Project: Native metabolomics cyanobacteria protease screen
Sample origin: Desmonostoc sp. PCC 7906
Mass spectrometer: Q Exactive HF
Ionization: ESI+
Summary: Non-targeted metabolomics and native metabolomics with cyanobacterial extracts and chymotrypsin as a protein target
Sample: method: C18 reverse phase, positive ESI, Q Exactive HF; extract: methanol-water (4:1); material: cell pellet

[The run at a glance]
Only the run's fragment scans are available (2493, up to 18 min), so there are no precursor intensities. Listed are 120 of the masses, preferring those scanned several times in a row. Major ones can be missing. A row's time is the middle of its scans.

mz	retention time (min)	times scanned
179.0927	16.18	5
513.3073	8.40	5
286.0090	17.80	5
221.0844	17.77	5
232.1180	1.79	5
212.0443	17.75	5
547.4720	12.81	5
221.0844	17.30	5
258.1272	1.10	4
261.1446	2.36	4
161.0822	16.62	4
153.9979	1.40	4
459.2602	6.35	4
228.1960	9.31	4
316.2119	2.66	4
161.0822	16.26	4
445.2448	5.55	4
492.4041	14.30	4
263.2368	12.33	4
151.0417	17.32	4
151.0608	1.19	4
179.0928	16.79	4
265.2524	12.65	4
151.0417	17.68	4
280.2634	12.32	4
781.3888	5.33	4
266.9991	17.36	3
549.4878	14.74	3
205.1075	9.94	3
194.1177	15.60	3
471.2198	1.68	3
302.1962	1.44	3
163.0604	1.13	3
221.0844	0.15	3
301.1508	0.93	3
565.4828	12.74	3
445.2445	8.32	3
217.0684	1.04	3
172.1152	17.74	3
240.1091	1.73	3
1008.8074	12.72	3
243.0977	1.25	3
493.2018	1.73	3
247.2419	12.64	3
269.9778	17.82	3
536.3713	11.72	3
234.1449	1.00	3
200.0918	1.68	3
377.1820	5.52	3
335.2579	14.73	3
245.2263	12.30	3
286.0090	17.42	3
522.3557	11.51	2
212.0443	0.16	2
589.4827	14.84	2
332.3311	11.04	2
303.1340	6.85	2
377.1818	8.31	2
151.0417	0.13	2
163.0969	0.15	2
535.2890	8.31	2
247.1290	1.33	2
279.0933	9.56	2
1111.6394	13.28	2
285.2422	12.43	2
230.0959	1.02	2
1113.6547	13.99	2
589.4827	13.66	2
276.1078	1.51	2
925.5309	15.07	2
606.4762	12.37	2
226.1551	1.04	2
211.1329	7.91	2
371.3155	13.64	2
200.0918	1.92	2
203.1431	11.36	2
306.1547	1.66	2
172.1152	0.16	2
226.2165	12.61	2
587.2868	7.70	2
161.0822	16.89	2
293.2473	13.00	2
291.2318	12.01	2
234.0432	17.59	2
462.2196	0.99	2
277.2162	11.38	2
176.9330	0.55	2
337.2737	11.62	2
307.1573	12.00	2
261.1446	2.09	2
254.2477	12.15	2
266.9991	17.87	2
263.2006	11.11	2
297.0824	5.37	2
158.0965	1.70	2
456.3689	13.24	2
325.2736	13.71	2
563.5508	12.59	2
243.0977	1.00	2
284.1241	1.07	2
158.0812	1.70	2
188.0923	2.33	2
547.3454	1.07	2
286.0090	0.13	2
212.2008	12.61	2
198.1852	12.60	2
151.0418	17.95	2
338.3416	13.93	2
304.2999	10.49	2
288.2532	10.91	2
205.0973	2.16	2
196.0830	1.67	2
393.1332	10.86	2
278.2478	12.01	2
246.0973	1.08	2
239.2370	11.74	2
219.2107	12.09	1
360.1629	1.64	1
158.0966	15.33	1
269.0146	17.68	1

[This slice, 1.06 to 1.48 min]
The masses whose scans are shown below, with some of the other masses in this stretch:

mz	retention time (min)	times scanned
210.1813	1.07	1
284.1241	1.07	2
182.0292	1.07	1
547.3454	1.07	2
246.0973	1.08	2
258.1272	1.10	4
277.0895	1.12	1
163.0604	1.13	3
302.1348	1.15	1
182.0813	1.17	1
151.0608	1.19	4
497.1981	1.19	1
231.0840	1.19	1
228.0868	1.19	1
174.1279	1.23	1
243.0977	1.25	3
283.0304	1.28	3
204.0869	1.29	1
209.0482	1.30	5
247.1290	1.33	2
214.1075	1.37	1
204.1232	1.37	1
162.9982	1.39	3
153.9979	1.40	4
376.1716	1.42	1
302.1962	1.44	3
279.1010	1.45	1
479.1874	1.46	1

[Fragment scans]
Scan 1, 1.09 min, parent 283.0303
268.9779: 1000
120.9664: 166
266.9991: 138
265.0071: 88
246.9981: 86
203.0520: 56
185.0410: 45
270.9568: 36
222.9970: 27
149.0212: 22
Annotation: Reads as inorganic or metal-containing ion. (p = 0.80)

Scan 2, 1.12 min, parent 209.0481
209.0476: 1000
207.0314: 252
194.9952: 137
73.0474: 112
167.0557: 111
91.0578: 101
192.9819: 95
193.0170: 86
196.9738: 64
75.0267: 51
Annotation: Reads as siloxane background ion. (p = 0.95)

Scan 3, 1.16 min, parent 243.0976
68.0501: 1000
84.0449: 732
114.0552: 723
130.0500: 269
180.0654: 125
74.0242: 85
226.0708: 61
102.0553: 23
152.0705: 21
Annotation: Likely C#CCC(NC(=O)CCC(N)C(=O)O)C(=O)O (C10H14N2O5, [M+H]+). (p = 0.73). Class: Carboxylic acids and derivatives.
Ranked candidates for C10H14N2O5 [M+H]+:
C#CCC(NC(=O)CCC(N)C(=O)O)C(=O)O: 0.73
something else: 0.27
Peaks:
226.0708 = C10H12NO5+
180.0654 = C9H10NO3+
130.0500 = C5H8NO3+
114.0552 = C5H8NO2+
84.0449 = C4H6NO+
74.0242 = C2H4NO2+
68.0501 = C4H6N+

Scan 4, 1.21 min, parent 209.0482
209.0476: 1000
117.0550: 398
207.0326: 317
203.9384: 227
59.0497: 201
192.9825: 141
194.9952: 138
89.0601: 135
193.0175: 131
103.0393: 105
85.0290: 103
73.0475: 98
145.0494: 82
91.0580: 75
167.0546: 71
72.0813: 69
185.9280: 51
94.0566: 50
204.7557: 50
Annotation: Reads as siloxane background ion. A better scan would help confirm this. (p = 0.93)

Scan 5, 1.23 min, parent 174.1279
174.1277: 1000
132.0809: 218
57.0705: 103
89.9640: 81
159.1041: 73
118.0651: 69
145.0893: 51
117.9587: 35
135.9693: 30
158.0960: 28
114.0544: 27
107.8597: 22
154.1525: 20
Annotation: [M+H]+ of C12H15N; best candidate, uncertain: 2,2,4-Trimethyl-1,2-dihydroquinoline, CC1=CC(C)(C)Nc2ccccc21. (p = 0.63).
Ranked candidates for C12H15N [M+H]+:
2,2,4-Trimethyl-1,2-dihydroquinoline, CC1=CC(C)(C)Nc2ccccc21: 0.63
3-tert-butyl-1H-indole, CC(C)(C)c1c[nH]c2ccccc12: 0.06
2-tert-butyl-3H-indole, CC(C)(C)C1=Nc2ccccc2C1: 0.04
something else: 0.27
Peaks:
174.1277 = C12H16N+ precursor
159.1041 = C11H13N+•
158.0960 = C11H12N+
145.0893 = C10H11N+•
132.0809 = C9H10N+
118.0651 = C8H8N+
57.0705 = C4H9+

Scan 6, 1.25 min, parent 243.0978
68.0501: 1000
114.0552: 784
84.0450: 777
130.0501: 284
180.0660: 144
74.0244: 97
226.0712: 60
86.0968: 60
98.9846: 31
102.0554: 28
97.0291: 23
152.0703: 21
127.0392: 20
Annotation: Likely C#CCC(NC(=O)CCC(N)C(=O)O)C(=O)O (C10H14N2O5, [M+H]+). (p = 0.73).
Ranked candidates for C10H14N2O5 [M+H]+:
C#CCC(NC(=O)CCC(N)C(=O)O)C(=O)O: 0.73
something else: 0.27
Peaks:
226.0712 = C10H12NO5+
180.0660 = C9H10NO3+
130.0501 = C5H8NO3+
114.0552 = C5H8NO2+
86.0968 = C5H12N+
84.0450 = C4H6NO+
74.0244 = C2H4NO2+
68.0501 = C4H6N+

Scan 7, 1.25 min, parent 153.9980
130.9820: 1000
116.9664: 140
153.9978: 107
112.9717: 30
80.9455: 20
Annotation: Reads as inorganic or metal-containing ion. (p = 0.80)

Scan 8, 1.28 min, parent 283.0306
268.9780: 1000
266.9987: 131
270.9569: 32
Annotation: Reads as inorganic or metal-containing ion. (p = 0.80)

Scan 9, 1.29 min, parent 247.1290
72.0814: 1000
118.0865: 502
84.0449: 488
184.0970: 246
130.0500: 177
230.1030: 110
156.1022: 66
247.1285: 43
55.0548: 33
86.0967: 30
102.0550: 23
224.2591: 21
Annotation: Likely gamma-glutamylvaline, CC(C)C(NC(=O)CCC(N)C(=O)O)C(=O)O (C10H18N2O5, [M+H]+). (p = 0.71). Class: Carboxylic acids and derivatives.
Ranked candidates for C10H18N2O5 [M+H]+:
gamma-glutamylvaline, CC(C)C(NC(=O)CCC(N)C(=O)O)C(=O)O: 0.71
2-amino-5-[[(1S)-1-carboxybutyl]amino]-5-oxopentanoic acid, CCCC(NC(=O)CCC(N)C(=O)O)C(=O)O: 0.04
something else: 0.25
Peaks:
247.1285 = C10H19N2O5+ precursor
230.1030 = C10H16NO5+
184.0970 = C9H14NO3+
156.1022 = C8H14NO2+
130.0500 = C5H8NO3+
118.0865 = C5H12NO2+
84.0449 = C4H6NO+
72.0814 = C4H10N+ valine immonium

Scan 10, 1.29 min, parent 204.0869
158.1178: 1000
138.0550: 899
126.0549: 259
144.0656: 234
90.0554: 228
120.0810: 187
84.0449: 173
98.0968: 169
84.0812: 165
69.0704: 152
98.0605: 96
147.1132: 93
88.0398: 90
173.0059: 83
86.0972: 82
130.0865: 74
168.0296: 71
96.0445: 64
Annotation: Ion formula C8H14NO5+; adduct and structure open. (p = 0.99).
Peaks:
144.0656 = C6H10NO3+
138.0550 = C7H8NO2+
130.0865 = C6H12NO2+
126.0549 = C6H8NO2+
98.0968 = C6H12N+
98.0605 = C5H8NO+
96.0445 = C5H6NO+
90.0554 = C3H8NO2+
88.0398 = C3H6NO2+
86.0972 = C5H12N+
84.0812 = C5H10N+
84.0449 = C4H6NO+
69.0704 = C5H9+

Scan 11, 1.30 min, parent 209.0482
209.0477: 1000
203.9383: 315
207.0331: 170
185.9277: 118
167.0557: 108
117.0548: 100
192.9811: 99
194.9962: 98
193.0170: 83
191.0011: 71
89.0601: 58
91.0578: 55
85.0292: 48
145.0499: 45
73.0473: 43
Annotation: Reads as siloxane background ion. A better scan would help confirm this. (p = 0.93)

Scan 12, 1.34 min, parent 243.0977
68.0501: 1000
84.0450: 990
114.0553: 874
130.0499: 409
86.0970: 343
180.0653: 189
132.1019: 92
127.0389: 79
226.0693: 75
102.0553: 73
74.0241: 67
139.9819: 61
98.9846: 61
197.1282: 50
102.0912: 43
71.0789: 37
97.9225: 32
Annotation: Likely C#CCC(NC(=O)CCC(N)C(=O)O)C(=O)O (C10H14N2O5, [M+H]+). (p = 0.72). Class: Carboxylic acids and derivatives.
Ranked candidates for C10H14N2O5 [M+H]+:
C#CCC(NC(=O)CCC(N)C(=O)O)C(=O)O: 0.72
something else: 0.28
Peaks:
180.0653 = C9H10NO3+
130.0499 = C5H8NO3+
127.0389 = C6H7O3+
114.0553 = C5H8NO2+
102.0912 = C5H12NO+
102.0553 = C4H8NO2+
86.0970 = C5H12N+
84.0450 = C4H6NO+
74.0241 = C2H4NO2+
68.0501 = C4H6N+

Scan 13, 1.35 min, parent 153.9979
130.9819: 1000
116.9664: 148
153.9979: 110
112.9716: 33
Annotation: Reads as inorganic or metal-containing ion. (p = 0.80)

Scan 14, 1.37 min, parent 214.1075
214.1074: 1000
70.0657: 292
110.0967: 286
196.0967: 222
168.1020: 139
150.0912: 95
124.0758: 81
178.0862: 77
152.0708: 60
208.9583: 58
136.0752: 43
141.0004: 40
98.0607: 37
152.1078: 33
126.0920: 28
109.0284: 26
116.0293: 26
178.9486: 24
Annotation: Ion C10H16NO4+, likely [M+H]+ of C10H15NO4; structure open. (p = 0.81).
Peaks:
214.1074 = C10H16NO4+ precursor
196.0967 = C10H14NO3+
178.0862 = C10H12NO2+
168.1020 = C9H14NO2+
152.1078 = C9H14NO+
152.0708 = C8H10NO2+
150.0912 = C9H12NO+
136.0752 = C8H10NO+
126.0920 = C7H12NO+
124.0758 = C7H10NO+
110.0967 = C7H12N+
109.0284 = C6H5O2+
98.0607 = C5H8NO+
70.0657 = C4H8N+

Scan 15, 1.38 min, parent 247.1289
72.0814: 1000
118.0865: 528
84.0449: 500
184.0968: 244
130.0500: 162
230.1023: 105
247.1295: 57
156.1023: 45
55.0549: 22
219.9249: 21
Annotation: Likely gamma-glutamylvaline, CC(C)C(NC(=O)CCC(N)C(=O)O)C(=O)O (C10H18N2O5, [M+H]+). (p = 0.71). Class: Carboxylic acids and derivatives.
Ranked candidates for C10H18N2O5 [M+H]+:
gamma-glutamylvaline, CC(C)C(NC(=O)CCC(N)C(=O)O)C(=O)O: 0.71
2-amino-5-[[(1S)-1-carboxybutyl]amino]-5-oxopentanoic acid, CCCC(NC(=O)CCC(N)C(=O)O)C(=O)O: 0.04
something else: 0.25
Peaks:
247.1295 = C10H19N2O5+ precursor
230.1023 = C10H16NO5+
184.0968 = C9H14NO3+
156.1023 = C8H14NO2+
130.0500 = C5H8NO3+
118.0865 = C5H12NO2+
84.0449 = C4H6NO+
72.0814 = C4H10N+ valine immonium

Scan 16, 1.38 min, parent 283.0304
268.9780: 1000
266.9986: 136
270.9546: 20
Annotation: Reads as inorganic or metal-containing ion. (p = 0.80)

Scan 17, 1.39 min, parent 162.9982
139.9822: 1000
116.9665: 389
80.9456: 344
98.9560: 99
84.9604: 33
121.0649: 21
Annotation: Reads as inorganic or metal-containing ion. (p = 0.80)

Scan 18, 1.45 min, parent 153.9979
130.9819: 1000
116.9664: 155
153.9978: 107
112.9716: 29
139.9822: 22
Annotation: Reads as inorganic or metal-containing ion. (p = 0.80)

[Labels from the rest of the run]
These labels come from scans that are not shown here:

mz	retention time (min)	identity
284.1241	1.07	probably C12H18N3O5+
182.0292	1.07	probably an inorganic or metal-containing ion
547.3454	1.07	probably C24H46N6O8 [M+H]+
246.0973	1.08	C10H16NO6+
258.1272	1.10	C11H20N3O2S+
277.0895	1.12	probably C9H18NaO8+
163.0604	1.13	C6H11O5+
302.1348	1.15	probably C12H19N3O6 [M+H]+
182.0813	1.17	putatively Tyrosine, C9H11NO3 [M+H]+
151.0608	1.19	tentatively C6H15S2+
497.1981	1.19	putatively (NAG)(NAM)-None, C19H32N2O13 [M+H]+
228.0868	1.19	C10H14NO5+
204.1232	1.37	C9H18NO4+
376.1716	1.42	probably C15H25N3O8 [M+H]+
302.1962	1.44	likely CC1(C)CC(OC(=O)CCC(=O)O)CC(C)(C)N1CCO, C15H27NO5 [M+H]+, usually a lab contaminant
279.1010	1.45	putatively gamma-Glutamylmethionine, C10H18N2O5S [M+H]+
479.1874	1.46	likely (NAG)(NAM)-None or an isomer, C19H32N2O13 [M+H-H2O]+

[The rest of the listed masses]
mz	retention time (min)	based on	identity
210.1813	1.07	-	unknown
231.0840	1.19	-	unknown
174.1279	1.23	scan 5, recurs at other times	tentatively 2,2,4-Trimethyl-1,2-dihydroquinoline, C12H15N [M+H]+, usually a lab contaminant (perhaps background, or a peak's tail)
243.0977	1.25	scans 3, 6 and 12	likely C#CCC(NC(=O)CCC(N)C(=O)O)C(=O)O, C10H14N2O5 [M+H]+
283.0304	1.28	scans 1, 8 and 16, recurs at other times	probably an inorganic or metal-containing ion (perhaps background, or a peak's tail)
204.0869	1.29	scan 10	C8H14NO5+
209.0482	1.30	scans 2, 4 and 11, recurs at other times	probably a siloxane background ion (perhaps background, or a peak's tail)
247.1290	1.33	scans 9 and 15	likely gamma-glutamylvaline, C10H18N2O5 [M+H]+
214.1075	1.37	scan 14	probably C10H15NO4 [M+H]+
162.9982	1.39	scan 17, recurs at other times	probably an inorganic or metal-containing ion (perhaps background, or a peak's tail)
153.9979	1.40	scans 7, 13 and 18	probably an inorganic or metal-containing ion